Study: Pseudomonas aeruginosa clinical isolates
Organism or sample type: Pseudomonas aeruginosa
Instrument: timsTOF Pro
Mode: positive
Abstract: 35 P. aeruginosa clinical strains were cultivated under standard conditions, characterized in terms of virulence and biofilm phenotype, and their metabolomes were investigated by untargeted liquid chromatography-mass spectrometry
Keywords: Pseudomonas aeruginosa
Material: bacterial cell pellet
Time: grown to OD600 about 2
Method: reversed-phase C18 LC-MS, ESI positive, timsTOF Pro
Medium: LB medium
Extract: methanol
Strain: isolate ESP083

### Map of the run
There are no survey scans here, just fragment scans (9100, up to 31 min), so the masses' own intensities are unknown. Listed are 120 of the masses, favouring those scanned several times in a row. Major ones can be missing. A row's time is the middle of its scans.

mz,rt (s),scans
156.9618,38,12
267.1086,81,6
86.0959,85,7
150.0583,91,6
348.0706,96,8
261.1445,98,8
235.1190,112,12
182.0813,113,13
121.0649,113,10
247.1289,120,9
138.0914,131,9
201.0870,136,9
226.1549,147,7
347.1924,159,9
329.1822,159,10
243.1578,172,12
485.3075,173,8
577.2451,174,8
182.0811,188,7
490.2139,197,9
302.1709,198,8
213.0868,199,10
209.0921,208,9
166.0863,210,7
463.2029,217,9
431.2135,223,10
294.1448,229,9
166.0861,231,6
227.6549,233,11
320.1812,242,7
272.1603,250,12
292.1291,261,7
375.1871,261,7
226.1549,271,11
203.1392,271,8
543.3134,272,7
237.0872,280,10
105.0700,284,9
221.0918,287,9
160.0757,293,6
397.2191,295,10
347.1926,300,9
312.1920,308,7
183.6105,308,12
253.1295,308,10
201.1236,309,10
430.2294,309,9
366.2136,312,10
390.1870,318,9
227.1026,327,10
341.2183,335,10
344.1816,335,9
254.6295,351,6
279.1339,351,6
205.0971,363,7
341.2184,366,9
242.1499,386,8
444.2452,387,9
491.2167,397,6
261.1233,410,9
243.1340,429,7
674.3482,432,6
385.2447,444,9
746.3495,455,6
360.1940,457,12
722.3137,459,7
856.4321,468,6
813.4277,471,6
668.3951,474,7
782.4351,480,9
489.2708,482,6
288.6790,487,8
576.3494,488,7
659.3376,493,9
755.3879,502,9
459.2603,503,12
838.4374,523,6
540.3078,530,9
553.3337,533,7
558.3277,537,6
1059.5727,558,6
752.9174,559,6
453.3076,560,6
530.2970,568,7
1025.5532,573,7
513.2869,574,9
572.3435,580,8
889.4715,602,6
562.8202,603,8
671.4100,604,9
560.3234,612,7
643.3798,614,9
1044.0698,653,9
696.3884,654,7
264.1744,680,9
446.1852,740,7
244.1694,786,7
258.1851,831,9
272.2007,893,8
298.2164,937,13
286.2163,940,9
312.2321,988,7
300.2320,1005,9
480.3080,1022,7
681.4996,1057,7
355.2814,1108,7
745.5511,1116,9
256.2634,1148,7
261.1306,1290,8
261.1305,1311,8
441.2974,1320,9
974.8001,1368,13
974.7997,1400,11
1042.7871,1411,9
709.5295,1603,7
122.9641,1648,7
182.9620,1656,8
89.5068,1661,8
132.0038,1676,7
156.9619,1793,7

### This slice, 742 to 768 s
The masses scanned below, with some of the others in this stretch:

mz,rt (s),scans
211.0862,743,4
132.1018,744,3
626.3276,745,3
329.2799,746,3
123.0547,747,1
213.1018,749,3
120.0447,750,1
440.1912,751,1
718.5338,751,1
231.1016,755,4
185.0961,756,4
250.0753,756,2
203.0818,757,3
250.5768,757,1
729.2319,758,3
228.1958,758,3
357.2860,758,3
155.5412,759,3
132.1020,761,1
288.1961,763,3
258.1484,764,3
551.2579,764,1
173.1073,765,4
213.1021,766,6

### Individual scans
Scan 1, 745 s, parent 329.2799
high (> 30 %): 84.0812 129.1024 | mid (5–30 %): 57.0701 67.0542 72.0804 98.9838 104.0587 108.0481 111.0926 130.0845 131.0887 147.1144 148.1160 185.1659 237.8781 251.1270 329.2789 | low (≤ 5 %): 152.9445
Tentatively Lys-C12:0, CCCCCCCCCCCC(=O)NC(CCCCN)C(=O)O or a related isomer (C18H36N2O3, [M+H]+). Class: Carboxylic acids and derivatives. A better scan would help confirm this.
Possible structures for C18H36N2O3 [M+H]+ (probability): 0.19 Lys-C12:0, CCCCCCCCCCCC(=O)NC(CCCCN)C(=O)O; 0.08 Lauroyl Lysine, CCCCCCCCCCCC(=O)NCCCCC(N)C(=O)O; 0.73 other
Peak formulas, by exact mass: 57.0701: C4H9+; 67.0542: C5H7+; 72.0804: C4H10N+; 84.0812: C5H10N+; 111.0926: C6H11N2+; 129.1024: C6H13N2O+; 329.2789: precursor

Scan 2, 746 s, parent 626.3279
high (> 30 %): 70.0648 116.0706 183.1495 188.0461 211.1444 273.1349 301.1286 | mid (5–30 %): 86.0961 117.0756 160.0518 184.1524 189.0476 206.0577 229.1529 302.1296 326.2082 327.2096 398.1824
Fragments with one fitting formula: 116.0706 C5H10NO2+, 86.0961 C5H12N+, 70.0648 C4H8N+.

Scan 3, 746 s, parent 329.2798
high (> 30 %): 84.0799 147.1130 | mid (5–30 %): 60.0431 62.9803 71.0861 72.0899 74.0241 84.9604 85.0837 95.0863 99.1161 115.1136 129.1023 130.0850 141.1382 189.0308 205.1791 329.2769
[M+H]+ of C18H36N2O3; probably Lys-C12:0, CCCCCCCCCCCC(=O)NC(CCCCN)C(=O)O or a near isomer. Class: Carboxylic acids and derivatives.
Possible structures for C18H36N2O3 [M+H]+ (probability): 0.22 Lys-C12:0, CCCCCCCCCCCC(=O)NC(CCCCN)C(=O)O; 0.08 Lauroyl Lysine, CCCCCCCCCCCC(=O)NCCCCC(N)C(=O)O; 0.70 other
Peak formulas, by exact mass: 71.0861: C5H11+; 74.0241: C2H4NO2+; 84.0799: C5H10N+; 95.0863: C7H11+; 99.1161: C7H15+; 129.1023: C6H13N2O+; 141.1382: C8H17N2+; 147.1130: C6H15N2O2+; 205.1791: C11H25O3+; 329.2769: precursor

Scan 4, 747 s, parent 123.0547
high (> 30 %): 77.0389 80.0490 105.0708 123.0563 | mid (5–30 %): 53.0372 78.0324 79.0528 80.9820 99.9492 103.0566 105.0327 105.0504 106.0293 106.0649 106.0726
Best ion formula, uncertain: C6H7N2O+. A better scan would help confirm this.

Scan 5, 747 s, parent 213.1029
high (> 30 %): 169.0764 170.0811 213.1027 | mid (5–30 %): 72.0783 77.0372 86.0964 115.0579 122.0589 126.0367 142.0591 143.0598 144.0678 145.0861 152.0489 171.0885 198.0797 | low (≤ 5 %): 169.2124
Composition C13H13N2O+; not identified further. A better scan would help confirm this.

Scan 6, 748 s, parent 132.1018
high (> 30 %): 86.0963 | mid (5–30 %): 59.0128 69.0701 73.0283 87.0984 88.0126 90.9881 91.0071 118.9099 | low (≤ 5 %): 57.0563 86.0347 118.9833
C6H14NO2+; most likely C6H13NO2 as [M+H]+. No structure assigned. Class: Carboxylic acids and derivatives.
Possible structures for C6H13NO2 [M+H]+ (probability): 0.19 Isoleucine, CCC(C)C(N)C(=O)O; 0.09 Leucine, CC(C)CC(N)C(=O)O; 0.04 Norleucine, CCCCC(N)C(=O)O; 0.68 other
Peak formulas, by exact mass: 59.0128: C2H3O2+; 69.0701: C5H9+; 73.0283: C3H5O2+; 86.0963: C5H12N+

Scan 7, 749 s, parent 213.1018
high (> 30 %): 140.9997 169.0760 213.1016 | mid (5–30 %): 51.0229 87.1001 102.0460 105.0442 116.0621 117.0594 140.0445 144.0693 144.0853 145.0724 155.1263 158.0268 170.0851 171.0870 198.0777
C13H13N2O+; most likely C13H12N2O as [M+H]+. No structure assigned.

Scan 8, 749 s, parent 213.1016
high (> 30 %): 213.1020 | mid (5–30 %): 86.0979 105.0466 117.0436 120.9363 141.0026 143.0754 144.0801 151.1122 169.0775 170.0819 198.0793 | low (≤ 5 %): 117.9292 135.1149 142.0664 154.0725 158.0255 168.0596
Composition C13H13N2O+; not identified further. A better scan would help confirm this.

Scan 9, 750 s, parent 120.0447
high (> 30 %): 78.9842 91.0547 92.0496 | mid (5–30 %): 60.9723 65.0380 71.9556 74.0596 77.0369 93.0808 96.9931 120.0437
C7H6NO+; most likely C7H5NO as [M+H]+. No structure assigned. Some main peaks are unassigned, so the spectrum may be mixed.

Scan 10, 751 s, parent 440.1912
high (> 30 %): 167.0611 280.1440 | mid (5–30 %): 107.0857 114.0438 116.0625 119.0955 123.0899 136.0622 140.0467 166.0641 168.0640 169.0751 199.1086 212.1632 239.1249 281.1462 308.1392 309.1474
Best ion formula, uncertain: C22H26N5O5+. A better scan would help confirm this.
Peak formulas, by exact mass: 107.0857: C8H11+; 136.0622: C5H6N5+; 140.0467: C7H8O3+•; 167.0611: C11H7N2+; 169.0751: C11H9N2+; 199.1086: C9H15N2O3+; 280.1440: C17H18N3O+; 308.1392: C18H18N3O2+

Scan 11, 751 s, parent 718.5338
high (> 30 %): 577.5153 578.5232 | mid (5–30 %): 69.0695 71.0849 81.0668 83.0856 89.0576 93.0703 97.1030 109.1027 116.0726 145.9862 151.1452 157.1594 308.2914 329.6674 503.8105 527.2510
Neutral losses: C2H8NO4P to 577.5153. Fragments with one fitting formula: 93.0703 C7H9+, 83.0856 C6H11+, 69.0695 C5H9+.

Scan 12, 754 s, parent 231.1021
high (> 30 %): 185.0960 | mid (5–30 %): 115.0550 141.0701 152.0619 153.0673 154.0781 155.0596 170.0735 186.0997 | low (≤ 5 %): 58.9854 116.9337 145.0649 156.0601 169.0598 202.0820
Neutral losses: CH2O2 to 185.0960. Candidate ion formulas, none certain: C14H15O3+, score 0.69. If right, neutral C14H14O3, [M+H]+. If C14H15O3+: fragment formulas: 185.0960 C13H13O+, 141.0701 C11H9+, 115.0550 C9H7+.

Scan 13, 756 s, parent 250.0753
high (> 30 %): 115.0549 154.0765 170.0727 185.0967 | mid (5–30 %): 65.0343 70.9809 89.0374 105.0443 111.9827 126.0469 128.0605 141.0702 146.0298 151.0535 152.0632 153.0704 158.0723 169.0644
Fragments with one fitting formula: 141.0702 C11H9+, 105.0443 C6H5N2+.

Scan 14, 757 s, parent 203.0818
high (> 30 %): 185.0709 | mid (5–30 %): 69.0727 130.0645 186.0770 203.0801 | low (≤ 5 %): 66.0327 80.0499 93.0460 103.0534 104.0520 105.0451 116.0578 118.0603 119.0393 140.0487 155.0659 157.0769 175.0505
Tentatively Vasicinone, O=c1c2ccccc2nc2n1CCC2O (C11H10N2O2, [M+H]+). Class: Diazanaphthalenes.
Possible structures for C11H10N2O2 [M+H]+ (probability): 0.64 Vasicinone, O=c1c2ccccc2nc2n1CCC2O; 0.36 other
Peak formulas, by exact mass: 80.0499: C5H6N+; 105.0451: C6H5N2+; 130.0645: C9H8N+; 140.0487: C10H6N+; 157.0769: C10H9N2+; 185.0709: C11H9N2O+; 203.0801: precursor

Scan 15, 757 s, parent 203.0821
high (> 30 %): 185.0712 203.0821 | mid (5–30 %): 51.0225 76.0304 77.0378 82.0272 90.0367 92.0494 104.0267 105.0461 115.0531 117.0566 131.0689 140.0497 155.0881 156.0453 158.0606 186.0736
Tentatively Vasicinone, O=c1c2ccccc2nc2n1CCC2O (C11H10N2O2, [M+H]+). Class: Diazanaphthalenes.
Possible structures for C11H10N2O2 [M+H]+ (probability): 0.63 Vasicinone, O=c1c2ccccc2nc2n1CCC2O; 0.37 other
Peak formulas, by exact mass: 51.0225: C4H3+; 77.0378: C6H5+; 92.0494: C6H6N+; 140.0497: C10H6N+; 156.0453: C10H6NO+; 158.0606: C10H8NO+; 185.0712: C11H9N2O+; 203.0821: precursor

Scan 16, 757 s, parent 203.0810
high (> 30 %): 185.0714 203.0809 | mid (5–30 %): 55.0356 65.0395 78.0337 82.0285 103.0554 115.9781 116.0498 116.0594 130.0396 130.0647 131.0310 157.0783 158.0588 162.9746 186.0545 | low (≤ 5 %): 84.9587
[M+H]+ of C11H10N2O2, probably Vasicinone, O=c1c2ccccc2nc2n1CCC2O.
Possible structures for C11H10N2O2 [M+H]+ (probability): 0.71 Vasicinone, O=c1c2ccccc2nc2n1CCC2O; 0.29 other
Peak formulas, by exact mass: 65.0395: C5H5+; 78.0337: C5H4N+; 82.0285: C4H4NO+; 116.0498: C8H6N+; 130.0647: C9H8N+; 185.0714: C11H9N2O+; 186.0545: C11H8NO2+; 203.0809: precursor

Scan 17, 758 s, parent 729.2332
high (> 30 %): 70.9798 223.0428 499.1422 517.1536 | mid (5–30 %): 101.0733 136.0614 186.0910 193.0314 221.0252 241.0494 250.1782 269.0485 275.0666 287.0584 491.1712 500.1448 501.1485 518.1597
Fragments with one fitting formula: 136.0614 C5H6N5+.

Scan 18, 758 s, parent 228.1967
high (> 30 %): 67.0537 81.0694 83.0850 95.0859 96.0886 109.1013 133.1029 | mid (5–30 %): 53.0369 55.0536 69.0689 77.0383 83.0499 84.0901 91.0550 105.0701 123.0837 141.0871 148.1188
Composition C13H26NO2+; not identified further. Class: Fatty Acyls. A better scan would help confirm this.
Peak formulas, by exact mass: 55.0536: C4H7+; 67.0537: C5H7+; 77.0383: C6H5+; 81.0694: C6H9+; 83.0499: C5H7O+; 83.0850: C6H11+; 91.0550: C7H7+; 95.0859: C7H11+; 105.0701: C8H9+; 109.1013: C8H13+

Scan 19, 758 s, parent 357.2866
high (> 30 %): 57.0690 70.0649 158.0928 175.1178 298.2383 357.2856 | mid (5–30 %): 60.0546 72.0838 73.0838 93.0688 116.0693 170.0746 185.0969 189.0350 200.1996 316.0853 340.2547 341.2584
Tentatively Arg-C12:0, CCCCCCCCCCCC(=O)NC(CCCNC(=N)N)C(=O)O or a related isomer (C18H36N4O3, [M+H]+). Class: Carboxylic acids and derivatives.
Possible structures for C18H36N4O3 [M+H]+ (probability): 0.42 Arg-C12:0, CCCCCCCCCCCC(=O)NC(CCCNC(=N)N)C(=O)O; 0.58 other
Peak formulas, by exact mass: 57.0690: C4H9+; 70.0649: C4H8N+; 158.0928: C6H12N3O2+; 185.0969: C13H13O+; 298.2383: C17H32NO3+; 357.2856: precursor

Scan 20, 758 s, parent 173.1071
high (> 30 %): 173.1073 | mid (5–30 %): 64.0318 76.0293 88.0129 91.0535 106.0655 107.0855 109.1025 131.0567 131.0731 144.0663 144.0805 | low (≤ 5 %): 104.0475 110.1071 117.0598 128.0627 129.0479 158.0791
Composition C11H13N2+; not identified further.

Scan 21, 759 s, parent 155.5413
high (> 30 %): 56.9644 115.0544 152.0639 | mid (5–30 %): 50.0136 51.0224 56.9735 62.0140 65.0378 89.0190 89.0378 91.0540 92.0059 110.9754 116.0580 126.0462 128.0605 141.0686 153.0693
Unassigned.

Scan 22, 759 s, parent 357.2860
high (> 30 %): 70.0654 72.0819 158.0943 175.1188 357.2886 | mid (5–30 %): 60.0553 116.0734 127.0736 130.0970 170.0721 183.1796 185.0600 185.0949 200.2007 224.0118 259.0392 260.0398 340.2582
Candidate ion formulas, none certain: C18H37N4O3+, score 0.88. If right, neutral C18H36N4O3, [M+H]+. If C18H37N4O3+: assigned product ions: 200.2007 C12H26NO+, 185.0600 C12H9O2+, 175.1188 C6H15N4O2+, 130.0970 C5H12N3O+, 70.0654 C4H8N+. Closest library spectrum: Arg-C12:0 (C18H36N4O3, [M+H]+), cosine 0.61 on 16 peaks; too weak to name it.

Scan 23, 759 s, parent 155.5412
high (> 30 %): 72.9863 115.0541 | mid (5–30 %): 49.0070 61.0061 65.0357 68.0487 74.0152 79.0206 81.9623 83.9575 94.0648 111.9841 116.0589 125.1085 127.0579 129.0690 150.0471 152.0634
Unassigned.

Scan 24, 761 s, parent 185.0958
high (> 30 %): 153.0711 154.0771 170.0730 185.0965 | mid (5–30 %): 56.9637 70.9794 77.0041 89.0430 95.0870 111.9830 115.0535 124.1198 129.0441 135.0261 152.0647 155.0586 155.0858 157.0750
Composition C13H13O+; not identified further. May be an in-source fragment.

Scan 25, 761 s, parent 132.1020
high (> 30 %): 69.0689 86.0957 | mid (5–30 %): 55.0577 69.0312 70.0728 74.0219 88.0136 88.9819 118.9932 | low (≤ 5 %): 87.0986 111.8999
Composition C6H14NO2+; not identified further. A better scan would help confirm this.

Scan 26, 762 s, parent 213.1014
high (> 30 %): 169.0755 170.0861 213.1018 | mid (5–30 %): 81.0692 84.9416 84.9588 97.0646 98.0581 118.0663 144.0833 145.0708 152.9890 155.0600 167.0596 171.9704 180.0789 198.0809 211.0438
Composition C13H13N2O+; not identified further. A better scan would help confirm this.

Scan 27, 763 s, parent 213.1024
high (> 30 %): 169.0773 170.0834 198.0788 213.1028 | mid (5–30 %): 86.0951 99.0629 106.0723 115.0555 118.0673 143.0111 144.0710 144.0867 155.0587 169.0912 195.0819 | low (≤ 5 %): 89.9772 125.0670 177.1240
Composition C13H13N2O+; not identified further. A better scan would help confirm this.

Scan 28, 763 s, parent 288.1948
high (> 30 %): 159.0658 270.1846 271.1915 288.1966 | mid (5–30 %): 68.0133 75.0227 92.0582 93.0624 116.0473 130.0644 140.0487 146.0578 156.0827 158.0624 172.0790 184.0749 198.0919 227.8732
Composition C18H26NO2+; not identified further. A better scan would help confirm this.

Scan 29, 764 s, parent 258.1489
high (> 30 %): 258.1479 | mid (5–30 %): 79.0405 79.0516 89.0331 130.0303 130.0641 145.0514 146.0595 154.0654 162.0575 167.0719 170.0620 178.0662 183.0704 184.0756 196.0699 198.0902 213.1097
Fragments with one fitting formula: 154.0654 C11H8N+.

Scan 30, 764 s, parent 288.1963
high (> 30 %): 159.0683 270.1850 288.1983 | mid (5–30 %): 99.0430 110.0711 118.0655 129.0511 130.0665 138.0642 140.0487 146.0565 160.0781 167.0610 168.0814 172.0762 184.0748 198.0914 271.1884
Composition C18H26NO2+; not identified further. A better scan would help confirm this.
Peak formulas, by exact mass: 118.0655: C8H8N+; 140.0487: C10H6N+; 159.0683: C10H9NO+•; 172.0762: C11H10NO+; 270.1850: C18H24NO+; 288.1983: precursor

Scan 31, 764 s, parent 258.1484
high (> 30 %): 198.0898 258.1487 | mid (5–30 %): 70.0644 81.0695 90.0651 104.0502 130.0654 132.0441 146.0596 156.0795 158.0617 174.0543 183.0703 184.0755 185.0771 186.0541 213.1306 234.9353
Fragments with one fitting formula: 130.0654 C9H8N+, 81.0695 C6H9+.

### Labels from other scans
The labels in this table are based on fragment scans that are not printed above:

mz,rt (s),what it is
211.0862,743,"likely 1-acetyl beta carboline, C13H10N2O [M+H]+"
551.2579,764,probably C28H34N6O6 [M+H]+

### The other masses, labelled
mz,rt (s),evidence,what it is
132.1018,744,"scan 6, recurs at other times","probably C6H13NO2 [M+H]+ (perhaps background, or a peak's tail)"
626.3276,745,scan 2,unlabelled
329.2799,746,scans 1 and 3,"likely Lys-C12:0 or an isomer, C18H36N2O3 [M+H]+"
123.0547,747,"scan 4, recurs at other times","tentatively C6H7N2O+ (perhaps background, or a peak's tail)"
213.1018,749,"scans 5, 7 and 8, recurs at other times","probably C13H12N2O [M+H]+ (perhaps background, or a peak's tail)"
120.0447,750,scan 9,probably C7H5NO [M+H]+ (the spectrum may be mixed)
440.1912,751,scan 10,tentatively C22H26N5O5+
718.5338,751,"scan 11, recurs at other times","unlabelled (perhaps background, or a peak's tail)"
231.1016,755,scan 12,unlabelled
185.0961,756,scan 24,probably C13H13O+
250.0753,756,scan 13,unlabelled
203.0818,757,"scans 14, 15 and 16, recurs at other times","likely Vasicinone, C11H10N2O2 [M+H]+ (perhaps background, or a peak's tail)"
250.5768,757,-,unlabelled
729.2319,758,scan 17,unlabelled
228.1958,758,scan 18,probably C13H26NO2+
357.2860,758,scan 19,"tentatively Arg-C12:0 or an isomer, C18H36N4O3 [M+H]+"
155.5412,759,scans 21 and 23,unlabelled
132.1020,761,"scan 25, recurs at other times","probably C6H14NO2+ (perhaps background, or a peak's tail)"
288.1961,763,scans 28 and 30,probably C18H26NO2+
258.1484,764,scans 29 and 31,unlabelled
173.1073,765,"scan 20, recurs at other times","probably C11H13N2+ (perhaps background, or a peak's tail)"
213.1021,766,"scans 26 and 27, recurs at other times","probably C13H13N2O+ (perhaps background, or a peak's tail)"